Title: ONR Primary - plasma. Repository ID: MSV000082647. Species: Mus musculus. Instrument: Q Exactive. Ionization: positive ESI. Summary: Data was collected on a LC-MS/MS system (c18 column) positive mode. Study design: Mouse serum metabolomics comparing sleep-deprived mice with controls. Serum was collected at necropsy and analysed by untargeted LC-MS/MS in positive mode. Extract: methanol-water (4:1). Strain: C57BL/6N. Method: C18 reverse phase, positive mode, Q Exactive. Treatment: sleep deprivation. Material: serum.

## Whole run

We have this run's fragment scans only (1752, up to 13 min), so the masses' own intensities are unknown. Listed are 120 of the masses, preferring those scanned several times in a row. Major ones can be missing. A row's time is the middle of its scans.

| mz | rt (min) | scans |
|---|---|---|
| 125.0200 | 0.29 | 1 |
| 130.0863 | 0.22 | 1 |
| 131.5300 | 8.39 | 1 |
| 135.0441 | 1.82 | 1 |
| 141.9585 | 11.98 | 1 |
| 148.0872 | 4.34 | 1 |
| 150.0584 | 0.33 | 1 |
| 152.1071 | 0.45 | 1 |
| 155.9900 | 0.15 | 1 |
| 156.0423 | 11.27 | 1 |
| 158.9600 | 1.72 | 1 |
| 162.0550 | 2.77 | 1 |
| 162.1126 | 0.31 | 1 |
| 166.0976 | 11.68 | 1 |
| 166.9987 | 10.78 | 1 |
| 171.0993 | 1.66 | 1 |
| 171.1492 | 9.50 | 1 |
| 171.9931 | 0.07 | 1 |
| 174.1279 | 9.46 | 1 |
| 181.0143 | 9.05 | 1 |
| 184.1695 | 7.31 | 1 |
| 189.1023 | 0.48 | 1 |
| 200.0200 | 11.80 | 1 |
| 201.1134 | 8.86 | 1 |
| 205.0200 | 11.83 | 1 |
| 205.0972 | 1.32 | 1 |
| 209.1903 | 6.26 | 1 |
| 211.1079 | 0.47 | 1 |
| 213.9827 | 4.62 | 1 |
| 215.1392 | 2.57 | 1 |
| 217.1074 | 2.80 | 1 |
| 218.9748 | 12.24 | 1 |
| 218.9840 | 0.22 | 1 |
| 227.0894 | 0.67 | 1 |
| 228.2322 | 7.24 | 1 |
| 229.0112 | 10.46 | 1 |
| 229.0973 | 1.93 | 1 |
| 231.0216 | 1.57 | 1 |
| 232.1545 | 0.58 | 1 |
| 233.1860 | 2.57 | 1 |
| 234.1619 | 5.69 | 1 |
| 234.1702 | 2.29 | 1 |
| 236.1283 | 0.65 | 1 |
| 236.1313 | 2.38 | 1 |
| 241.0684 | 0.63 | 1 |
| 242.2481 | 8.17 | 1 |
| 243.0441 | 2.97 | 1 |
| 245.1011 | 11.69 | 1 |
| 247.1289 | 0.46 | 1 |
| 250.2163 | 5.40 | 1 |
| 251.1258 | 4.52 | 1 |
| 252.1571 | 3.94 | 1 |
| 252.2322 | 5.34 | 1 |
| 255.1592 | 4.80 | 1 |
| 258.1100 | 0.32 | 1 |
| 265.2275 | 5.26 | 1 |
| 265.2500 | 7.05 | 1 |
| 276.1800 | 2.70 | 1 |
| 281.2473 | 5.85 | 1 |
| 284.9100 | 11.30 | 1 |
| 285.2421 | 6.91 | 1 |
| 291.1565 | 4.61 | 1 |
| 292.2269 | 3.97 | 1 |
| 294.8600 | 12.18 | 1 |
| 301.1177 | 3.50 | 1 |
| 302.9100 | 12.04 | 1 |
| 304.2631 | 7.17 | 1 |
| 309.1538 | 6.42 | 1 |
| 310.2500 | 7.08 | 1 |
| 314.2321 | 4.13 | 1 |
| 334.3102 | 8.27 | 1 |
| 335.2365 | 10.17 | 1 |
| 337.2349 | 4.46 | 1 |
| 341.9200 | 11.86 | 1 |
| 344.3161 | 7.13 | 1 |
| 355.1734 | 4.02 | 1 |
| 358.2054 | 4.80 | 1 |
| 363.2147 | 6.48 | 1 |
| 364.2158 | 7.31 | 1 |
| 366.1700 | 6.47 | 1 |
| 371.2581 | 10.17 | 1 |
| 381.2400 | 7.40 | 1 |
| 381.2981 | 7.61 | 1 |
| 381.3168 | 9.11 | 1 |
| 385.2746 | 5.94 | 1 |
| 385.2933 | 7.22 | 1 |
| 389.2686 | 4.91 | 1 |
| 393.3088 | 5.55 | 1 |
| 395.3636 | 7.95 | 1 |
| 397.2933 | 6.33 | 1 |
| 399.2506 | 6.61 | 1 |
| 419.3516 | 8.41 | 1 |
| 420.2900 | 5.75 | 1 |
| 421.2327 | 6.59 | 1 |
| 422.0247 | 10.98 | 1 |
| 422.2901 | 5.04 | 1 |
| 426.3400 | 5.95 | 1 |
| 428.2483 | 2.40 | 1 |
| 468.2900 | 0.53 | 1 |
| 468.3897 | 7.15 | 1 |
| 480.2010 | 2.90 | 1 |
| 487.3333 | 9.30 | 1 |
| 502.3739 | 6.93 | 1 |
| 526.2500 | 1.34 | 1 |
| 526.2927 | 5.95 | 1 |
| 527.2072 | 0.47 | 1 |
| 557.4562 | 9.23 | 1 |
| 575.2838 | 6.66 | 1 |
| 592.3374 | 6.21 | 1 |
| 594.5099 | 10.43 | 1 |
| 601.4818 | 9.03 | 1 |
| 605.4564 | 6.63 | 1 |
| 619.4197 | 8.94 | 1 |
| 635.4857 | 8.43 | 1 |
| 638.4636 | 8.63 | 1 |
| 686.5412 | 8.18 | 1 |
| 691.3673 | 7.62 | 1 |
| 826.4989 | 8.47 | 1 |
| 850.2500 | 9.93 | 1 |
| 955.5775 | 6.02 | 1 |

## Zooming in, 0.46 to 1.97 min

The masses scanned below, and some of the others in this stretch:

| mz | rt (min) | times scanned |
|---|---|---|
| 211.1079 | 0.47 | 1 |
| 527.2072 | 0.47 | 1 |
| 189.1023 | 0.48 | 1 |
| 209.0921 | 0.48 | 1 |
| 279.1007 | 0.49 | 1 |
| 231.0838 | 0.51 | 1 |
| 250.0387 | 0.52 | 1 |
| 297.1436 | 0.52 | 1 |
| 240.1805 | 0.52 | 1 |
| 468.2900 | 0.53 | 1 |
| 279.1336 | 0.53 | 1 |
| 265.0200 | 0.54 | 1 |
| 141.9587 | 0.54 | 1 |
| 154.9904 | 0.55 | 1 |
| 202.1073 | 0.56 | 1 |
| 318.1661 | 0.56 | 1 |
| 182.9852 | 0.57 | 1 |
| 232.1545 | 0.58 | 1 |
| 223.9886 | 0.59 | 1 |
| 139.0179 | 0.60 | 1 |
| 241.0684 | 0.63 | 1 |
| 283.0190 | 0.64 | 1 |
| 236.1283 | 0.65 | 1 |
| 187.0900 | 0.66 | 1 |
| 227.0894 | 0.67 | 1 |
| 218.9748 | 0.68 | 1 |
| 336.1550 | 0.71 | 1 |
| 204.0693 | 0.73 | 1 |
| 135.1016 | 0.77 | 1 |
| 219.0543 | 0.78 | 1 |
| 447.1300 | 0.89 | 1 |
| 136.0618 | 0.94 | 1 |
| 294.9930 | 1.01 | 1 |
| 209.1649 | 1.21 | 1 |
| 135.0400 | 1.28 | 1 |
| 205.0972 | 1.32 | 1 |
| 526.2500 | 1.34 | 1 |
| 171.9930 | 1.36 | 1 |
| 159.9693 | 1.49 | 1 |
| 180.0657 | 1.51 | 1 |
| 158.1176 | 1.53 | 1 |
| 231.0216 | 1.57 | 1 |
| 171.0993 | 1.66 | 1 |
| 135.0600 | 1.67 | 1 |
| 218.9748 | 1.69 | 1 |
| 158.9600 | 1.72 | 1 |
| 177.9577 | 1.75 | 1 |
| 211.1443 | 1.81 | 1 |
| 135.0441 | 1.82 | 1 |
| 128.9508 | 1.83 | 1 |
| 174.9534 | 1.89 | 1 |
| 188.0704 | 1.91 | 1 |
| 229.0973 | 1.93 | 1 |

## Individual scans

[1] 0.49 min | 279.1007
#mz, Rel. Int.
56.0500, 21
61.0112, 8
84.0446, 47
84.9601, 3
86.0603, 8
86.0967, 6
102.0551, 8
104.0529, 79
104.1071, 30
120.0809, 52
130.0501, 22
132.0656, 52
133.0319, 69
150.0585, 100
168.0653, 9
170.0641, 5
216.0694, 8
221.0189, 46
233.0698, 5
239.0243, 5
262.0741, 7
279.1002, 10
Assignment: [M+H]+ of C10H18N2O5S, probably gamma-Glutamylmethionine, CSCCC(NC(=O)CCC(N)C(=O)O)C(=O)O. (p = 0.82).
Peak assignments:
279.1002 precursor
262.0741 C10H16NO5S+ (loss of NH3)
216.0694 C9H14NO3S+ (loss of CH5NO2)
170.0641 C8H12NOS+
168.0653 C8H10NO3+
150.0585 C5H12NO2S+
133.0319 C5H9O2S+
132.0656 C5H10NO3+
130.0501 C5H8NO3+
120.0809 C8H10N+
104.1071 C5H14NO+
104.0529 C4H10NS+
102.0551 C4H8NO2+
86.0967 C5H12N+
86.0603 C4H8NO+
84.0446 C4H6NO+
61.0112 C2H5S+
56.0500 C3H6N+
Chance of each structure for C10H18N2O5S [M+H]+:
gamma-Glutamylmethionine, CSCCC(NC(=O)CCC(N)C(=O)O)C(=O)O, p=0.82
none of these, p=0.18

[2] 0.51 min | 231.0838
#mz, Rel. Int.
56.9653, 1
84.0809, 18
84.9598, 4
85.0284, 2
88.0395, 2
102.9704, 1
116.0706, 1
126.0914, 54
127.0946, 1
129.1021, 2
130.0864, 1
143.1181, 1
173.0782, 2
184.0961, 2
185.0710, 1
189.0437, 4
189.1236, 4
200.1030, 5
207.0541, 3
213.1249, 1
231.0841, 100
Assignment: Small ions: 126.0914 C7H12NO+, 84.0809 C5H10N+. Often a marker: 84.0809 (lysine or pipecolate immonium); isomers are possible. No formula scored well. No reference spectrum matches.

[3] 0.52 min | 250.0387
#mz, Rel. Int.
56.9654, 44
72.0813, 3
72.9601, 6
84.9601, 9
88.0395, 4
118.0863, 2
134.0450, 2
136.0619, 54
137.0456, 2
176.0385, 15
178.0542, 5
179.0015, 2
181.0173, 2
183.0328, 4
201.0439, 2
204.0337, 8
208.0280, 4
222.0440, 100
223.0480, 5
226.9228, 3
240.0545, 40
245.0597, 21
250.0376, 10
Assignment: Mass differences fit CO to 222.0440, C2H2O3 to 176.0385. Small ions: 136.0619 C5H6N5+. Often a marker: 136.0619 (protonated adenine); isomers are possible. No formula scored well. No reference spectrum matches.

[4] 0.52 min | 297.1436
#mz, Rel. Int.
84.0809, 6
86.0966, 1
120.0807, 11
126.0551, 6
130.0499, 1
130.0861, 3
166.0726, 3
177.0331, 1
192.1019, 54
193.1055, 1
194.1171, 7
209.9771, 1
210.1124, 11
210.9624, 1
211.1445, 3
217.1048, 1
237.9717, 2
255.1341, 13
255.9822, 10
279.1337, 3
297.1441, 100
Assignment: C14H21N2O5+; most likely C14H20N2O5 as [M+H]+. No structure assigned. (p = 0.84). Class: Carboxylic acids and derivatives.
Peak assignments:
297.1441 precursor
279.1337 C14H19N2O4+ (loss of H2O)
255.1341 C12H19N2O4+ (loss of C2H2O)
211.1445 C11H19N2O2+ (loss of C3H2O3)
210.1124 C11H16NO3+ (loss of C3H5NO2)
194.1171 C11H16NO2+
192.1019 C11H14NO2+
130.0861 C6H12NO2+
126.0551 C6H8NO2+
120.0807 C8H10N+
84.0809 C5H10N+
Chance of each structure for C14H20N2O5 [M+H]+:
CC(=O)NC(CCCCn1cc(O)c(=O)cc1C)C(=O)O (in silico), p=0.10
CC(=O)NC(CCCCn1ccc(=O)c(O)c1C)C(=O)O (in silico), p=0.05
CC(=O)NC(CCCCNCC(=O)c1ccco1)C(=O)O (in silico), p=0.03
none of these, p=0.82

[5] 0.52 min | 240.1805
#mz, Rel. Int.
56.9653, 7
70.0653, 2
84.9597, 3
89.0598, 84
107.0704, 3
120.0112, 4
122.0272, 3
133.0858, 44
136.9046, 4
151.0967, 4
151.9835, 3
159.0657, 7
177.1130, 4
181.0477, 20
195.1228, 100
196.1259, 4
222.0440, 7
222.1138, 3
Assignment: [M+NH4]+ of C10H22O5, probably 3,6,9,12-Tetraoxatetradecan-1-ol, CCOCCOCCOCCOCCO. (p = 0.71).
Peak assignments:
195.1228 C8H19O5+ (loss of C2H7N)
89.0598 C4H9O2+
Chance of each structure for C10H22O5 [M+NH4]+:
3,6,9,12-Tetraoxatetradecan-1-ol, CCOCCOCCOCCOCCO, p=0.71
none of these, p=0.29

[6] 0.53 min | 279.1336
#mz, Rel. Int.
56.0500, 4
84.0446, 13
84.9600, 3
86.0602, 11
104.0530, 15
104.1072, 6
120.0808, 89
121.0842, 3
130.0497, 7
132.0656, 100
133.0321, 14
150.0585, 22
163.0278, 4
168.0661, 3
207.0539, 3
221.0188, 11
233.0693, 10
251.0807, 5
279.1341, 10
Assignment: [M+H]+ of C14H18N2O4; probably NC(Cc1ccccc1)C(=O)N1CC(O)CC1C(=O)O or a near isomer. (p = 0.75).
Peak assignments:
279.1341 precursor
132.0656 C5H10NO3+
130.0497 C5H8NO3+
120.0808 C8H10N+
104.1072 C5H14NO+
86.0602 C4H8NO+
84.0446 C4H6NO+

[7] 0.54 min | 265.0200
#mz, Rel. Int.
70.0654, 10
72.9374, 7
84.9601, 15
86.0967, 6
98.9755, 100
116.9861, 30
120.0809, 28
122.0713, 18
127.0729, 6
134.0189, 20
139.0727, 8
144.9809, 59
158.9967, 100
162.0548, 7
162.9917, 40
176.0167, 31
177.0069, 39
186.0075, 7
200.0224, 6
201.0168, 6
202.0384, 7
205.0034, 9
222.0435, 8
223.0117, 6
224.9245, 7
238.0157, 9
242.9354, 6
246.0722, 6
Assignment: Probably not a sample metabolite as such: calcium adduct ion, CaC5H14O8Na+. A better scan would help confirm this. (p = 0.73)

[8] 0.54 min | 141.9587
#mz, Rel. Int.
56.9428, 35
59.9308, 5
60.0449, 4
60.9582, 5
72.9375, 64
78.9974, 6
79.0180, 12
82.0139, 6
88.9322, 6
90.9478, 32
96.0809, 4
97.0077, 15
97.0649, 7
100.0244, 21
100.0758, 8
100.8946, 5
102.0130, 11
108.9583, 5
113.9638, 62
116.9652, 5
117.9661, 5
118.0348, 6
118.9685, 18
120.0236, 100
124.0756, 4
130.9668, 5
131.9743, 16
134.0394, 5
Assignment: Probably not a sample metabolite as such: iron adduct ion, FeC3H4NO2+. A better scan would help confirm this. (p = 0.95)

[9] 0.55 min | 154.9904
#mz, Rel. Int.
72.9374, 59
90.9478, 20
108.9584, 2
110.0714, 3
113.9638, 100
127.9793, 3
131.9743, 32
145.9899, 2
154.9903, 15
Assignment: Likely inorganic or metal-containing ion. (p = 0.80)

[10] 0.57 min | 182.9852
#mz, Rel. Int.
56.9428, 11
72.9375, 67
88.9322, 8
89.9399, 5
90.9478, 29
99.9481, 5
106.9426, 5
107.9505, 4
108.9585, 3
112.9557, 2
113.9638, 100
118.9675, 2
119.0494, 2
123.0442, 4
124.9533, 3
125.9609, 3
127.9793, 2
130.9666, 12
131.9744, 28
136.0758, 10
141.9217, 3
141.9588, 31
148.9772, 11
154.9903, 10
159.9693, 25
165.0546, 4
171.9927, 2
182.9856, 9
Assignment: Likely inorganic or metal-containing ion. (p = 0.80)

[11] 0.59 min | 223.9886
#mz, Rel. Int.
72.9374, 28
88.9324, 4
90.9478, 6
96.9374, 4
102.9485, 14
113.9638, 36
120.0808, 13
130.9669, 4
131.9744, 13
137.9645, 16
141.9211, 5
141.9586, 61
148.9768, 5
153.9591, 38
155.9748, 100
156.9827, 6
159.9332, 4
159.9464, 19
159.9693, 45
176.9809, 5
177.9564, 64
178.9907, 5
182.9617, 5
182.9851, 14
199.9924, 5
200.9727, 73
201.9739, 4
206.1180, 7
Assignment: Likely inorganic or metal-containing ion. (p = 0.80)

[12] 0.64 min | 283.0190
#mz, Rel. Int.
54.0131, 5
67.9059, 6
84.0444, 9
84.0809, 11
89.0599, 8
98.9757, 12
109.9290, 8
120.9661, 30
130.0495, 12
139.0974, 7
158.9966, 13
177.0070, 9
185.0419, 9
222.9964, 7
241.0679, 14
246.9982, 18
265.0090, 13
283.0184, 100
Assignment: Mass differences fit H2O to 265.0090, 2 H2O to 246.9982, H3PO4 to 185.0419, C6H10O5 to 120.9661. No formula scored well. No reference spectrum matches.

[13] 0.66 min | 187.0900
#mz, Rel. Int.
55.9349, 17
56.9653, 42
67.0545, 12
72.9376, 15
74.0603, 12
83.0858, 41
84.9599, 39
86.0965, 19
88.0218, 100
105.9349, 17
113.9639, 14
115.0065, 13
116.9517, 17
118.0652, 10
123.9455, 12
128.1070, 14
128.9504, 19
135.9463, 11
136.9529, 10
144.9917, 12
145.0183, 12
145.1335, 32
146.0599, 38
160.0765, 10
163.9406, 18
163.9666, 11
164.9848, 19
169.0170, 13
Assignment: Small ions: 128.1070 C7H14NO+, 86.0965 C5H12N+, 83.0858 C6H11+, 74.0603 C3H8NO+, 67.0545 C5H7+. Often a marker: 86.0965 (leucine or isoleucine immonium); isomers are possible. No formula scored well. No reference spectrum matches.

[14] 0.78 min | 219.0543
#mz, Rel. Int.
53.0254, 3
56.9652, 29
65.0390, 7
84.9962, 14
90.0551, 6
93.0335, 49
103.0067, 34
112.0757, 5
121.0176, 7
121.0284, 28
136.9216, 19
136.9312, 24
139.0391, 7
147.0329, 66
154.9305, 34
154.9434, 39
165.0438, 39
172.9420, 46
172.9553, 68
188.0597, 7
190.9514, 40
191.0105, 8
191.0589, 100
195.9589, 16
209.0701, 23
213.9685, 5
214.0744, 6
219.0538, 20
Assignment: Mass differences fit CO to 191.0589. Small ions: 139.0391 C7H7O3+, 93.0335 C6H5O+, 90.0551 C3H8NO2+, 65.0390 C5H5+. No formula scored well. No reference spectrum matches.

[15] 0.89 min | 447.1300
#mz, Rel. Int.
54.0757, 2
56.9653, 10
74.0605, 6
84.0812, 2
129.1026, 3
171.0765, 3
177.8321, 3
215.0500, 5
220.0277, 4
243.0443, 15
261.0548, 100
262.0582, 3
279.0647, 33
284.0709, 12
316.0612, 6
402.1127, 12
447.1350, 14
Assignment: Small ions: 74.0605 C3H8NO+. Ranked ion formulas (unconfirmed): C23H19N4O6+ 0.38. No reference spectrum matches.

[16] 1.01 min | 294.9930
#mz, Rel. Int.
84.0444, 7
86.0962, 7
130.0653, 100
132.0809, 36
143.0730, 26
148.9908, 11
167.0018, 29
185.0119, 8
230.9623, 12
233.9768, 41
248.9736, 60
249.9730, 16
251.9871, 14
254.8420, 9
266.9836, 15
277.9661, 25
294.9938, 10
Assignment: Mass differences fit NH3 to 277.9661, HNCO to 251.9871. Small ions: 86.0962 C5H12N+, 84.0444 C4H6NO+. No formula scored well. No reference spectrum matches.

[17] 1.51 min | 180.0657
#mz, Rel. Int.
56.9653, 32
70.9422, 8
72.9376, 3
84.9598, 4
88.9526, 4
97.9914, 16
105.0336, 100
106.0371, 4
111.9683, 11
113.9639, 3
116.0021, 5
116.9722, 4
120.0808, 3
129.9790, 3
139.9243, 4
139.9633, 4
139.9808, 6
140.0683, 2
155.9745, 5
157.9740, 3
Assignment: The ion is C9H10NO3+. (p = 0.99).
Peak assignments:
105.0336 C7H5O+ (loss of C2H5NO2)

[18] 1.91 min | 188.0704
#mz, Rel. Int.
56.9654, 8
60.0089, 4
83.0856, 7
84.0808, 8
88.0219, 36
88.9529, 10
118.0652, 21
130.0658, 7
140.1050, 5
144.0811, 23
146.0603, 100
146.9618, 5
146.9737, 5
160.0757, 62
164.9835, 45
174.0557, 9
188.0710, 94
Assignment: The ion is C11H10NO2+. (p = 1.00). Class: Indoles and derivatives.
Peak assignments:
188.0710 precursor
174.0557 C10H8NO2+ (loss of CH2)
160.0757 C10H10NO+ (loss of CO)
146.0603 C9H8NO+ (loss of C2H2O)
144.0811 C10H10N+ (loss of CO2)
130.0658 C9H8N+ (loss of C2H2O2)
118.0652 C8H8N+ (loss of C3H2O2)

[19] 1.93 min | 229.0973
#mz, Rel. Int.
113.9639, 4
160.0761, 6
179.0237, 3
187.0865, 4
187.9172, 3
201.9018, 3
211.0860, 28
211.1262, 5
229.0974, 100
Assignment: The ion is C13H13N2O2+. (p = 0.99).
Peak assignments:
229.0974 precursor
211.0860 C13H11N2O+ (loss of H2O)
187.0865 C11H11N2O+ (loss of C2H2O)
160.0761 C10H10NO+ (loss of C3H3NO)
Chance of each structure for C13H12N2O2 [M+H]+:
CC(=O)C1=NCCc2c1[nH]c1cc(O)ccc21 (in silico), p=0.10
none of these, p=0.90

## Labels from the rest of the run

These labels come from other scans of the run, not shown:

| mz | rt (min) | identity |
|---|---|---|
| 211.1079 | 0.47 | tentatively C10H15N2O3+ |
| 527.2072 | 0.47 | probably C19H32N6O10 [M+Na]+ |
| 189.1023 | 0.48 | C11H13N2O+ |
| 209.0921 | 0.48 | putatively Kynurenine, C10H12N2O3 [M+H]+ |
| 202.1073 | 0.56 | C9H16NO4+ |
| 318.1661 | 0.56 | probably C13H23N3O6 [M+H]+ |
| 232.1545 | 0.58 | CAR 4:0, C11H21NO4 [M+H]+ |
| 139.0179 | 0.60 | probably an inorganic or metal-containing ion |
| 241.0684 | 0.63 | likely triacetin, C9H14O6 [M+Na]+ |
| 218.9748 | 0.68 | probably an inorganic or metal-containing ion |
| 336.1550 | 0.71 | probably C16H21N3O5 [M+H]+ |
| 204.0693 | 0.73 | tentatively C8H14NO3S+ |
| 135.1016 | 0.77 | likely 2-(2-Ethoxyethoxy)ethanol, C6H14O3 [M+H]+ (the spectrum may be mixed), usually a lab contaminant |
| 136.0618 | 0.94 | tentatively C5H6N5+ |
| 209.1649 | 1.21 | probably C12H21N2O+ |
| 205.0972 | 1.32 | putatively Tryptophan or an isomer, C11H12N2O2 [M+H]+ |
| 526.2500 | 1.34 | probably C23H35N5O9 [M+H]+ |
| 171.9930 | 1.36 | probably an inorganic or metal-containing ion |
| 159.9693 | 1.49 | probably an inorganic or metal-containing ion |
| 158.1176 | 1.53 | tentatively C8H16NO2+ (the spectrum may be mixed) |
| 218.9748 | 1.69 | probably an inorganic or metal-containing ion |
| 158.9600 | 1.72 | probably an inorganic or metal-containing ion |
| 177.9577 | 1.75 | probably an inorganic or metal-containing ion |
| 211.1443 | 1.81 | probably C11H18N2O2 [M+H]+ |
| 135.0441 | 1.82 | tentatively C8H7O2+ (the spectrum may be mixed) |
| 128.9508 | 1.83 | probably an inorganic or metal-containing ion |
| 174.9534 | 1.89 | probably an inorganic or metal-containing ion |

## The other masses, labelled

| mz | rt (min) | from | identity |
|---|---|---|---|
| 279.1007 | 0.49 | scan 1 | likely gamma-Glutamylmethionine, C10H18N2O5S [M+H]+ |
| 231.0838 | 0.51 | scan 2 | unassigned |
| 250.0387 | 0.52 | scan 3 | unassigned |
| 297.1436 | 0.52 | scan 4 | probably C14H20N2O5 [M+H]+ |
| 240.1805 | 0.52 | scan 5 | likely 3,6,9,12-Tetraoxatetradecan-1-ol, C10H22O5 [M+NH4]+, usually a lab contaminant |
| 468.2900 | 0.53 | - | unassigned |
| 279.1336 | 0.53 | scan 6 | likely NC(Cc1ccccc1)C(=O)N1CC(O)CC1C(=O)O or an isomer, C14H18N2O4 [M+H]+ |
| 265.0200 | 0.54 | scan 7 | probably a calcium adduct ion |
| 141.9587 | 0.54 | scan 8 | probably an iron adduct ion |
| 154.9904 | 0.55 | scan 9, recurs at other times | probably an inorganic or metal-containing ion (perhaps background, or a peak's tail) |
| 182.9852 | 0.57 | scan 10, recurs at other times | probably an inorganic or metal-containing ion (perhaps background, or a peak's tail) |
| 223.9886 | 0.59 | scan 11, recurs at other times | probably an inorganic or metal-containing ion (perhaps background, or a peak's tail) |
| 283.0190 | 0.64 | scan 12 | unassigned |
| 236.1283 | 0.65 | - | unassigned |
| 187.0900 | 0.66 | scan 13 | unassigned |
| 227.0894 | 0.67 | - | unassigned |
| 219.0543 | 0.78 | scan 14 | unassigned |
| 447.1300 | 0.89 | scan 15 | unassigned |
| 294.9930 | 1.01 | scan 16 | unassigned |
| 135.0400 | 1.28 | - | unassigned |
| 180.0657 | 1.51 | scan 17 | C9H10NO3+ |
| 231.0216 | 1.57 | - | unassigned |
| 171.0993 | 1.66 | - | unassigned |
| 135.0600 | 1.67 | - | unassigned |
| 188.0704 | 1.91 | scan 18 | C11H10NO2+ |
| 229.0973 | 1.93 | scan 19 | C13H13N2O2+ |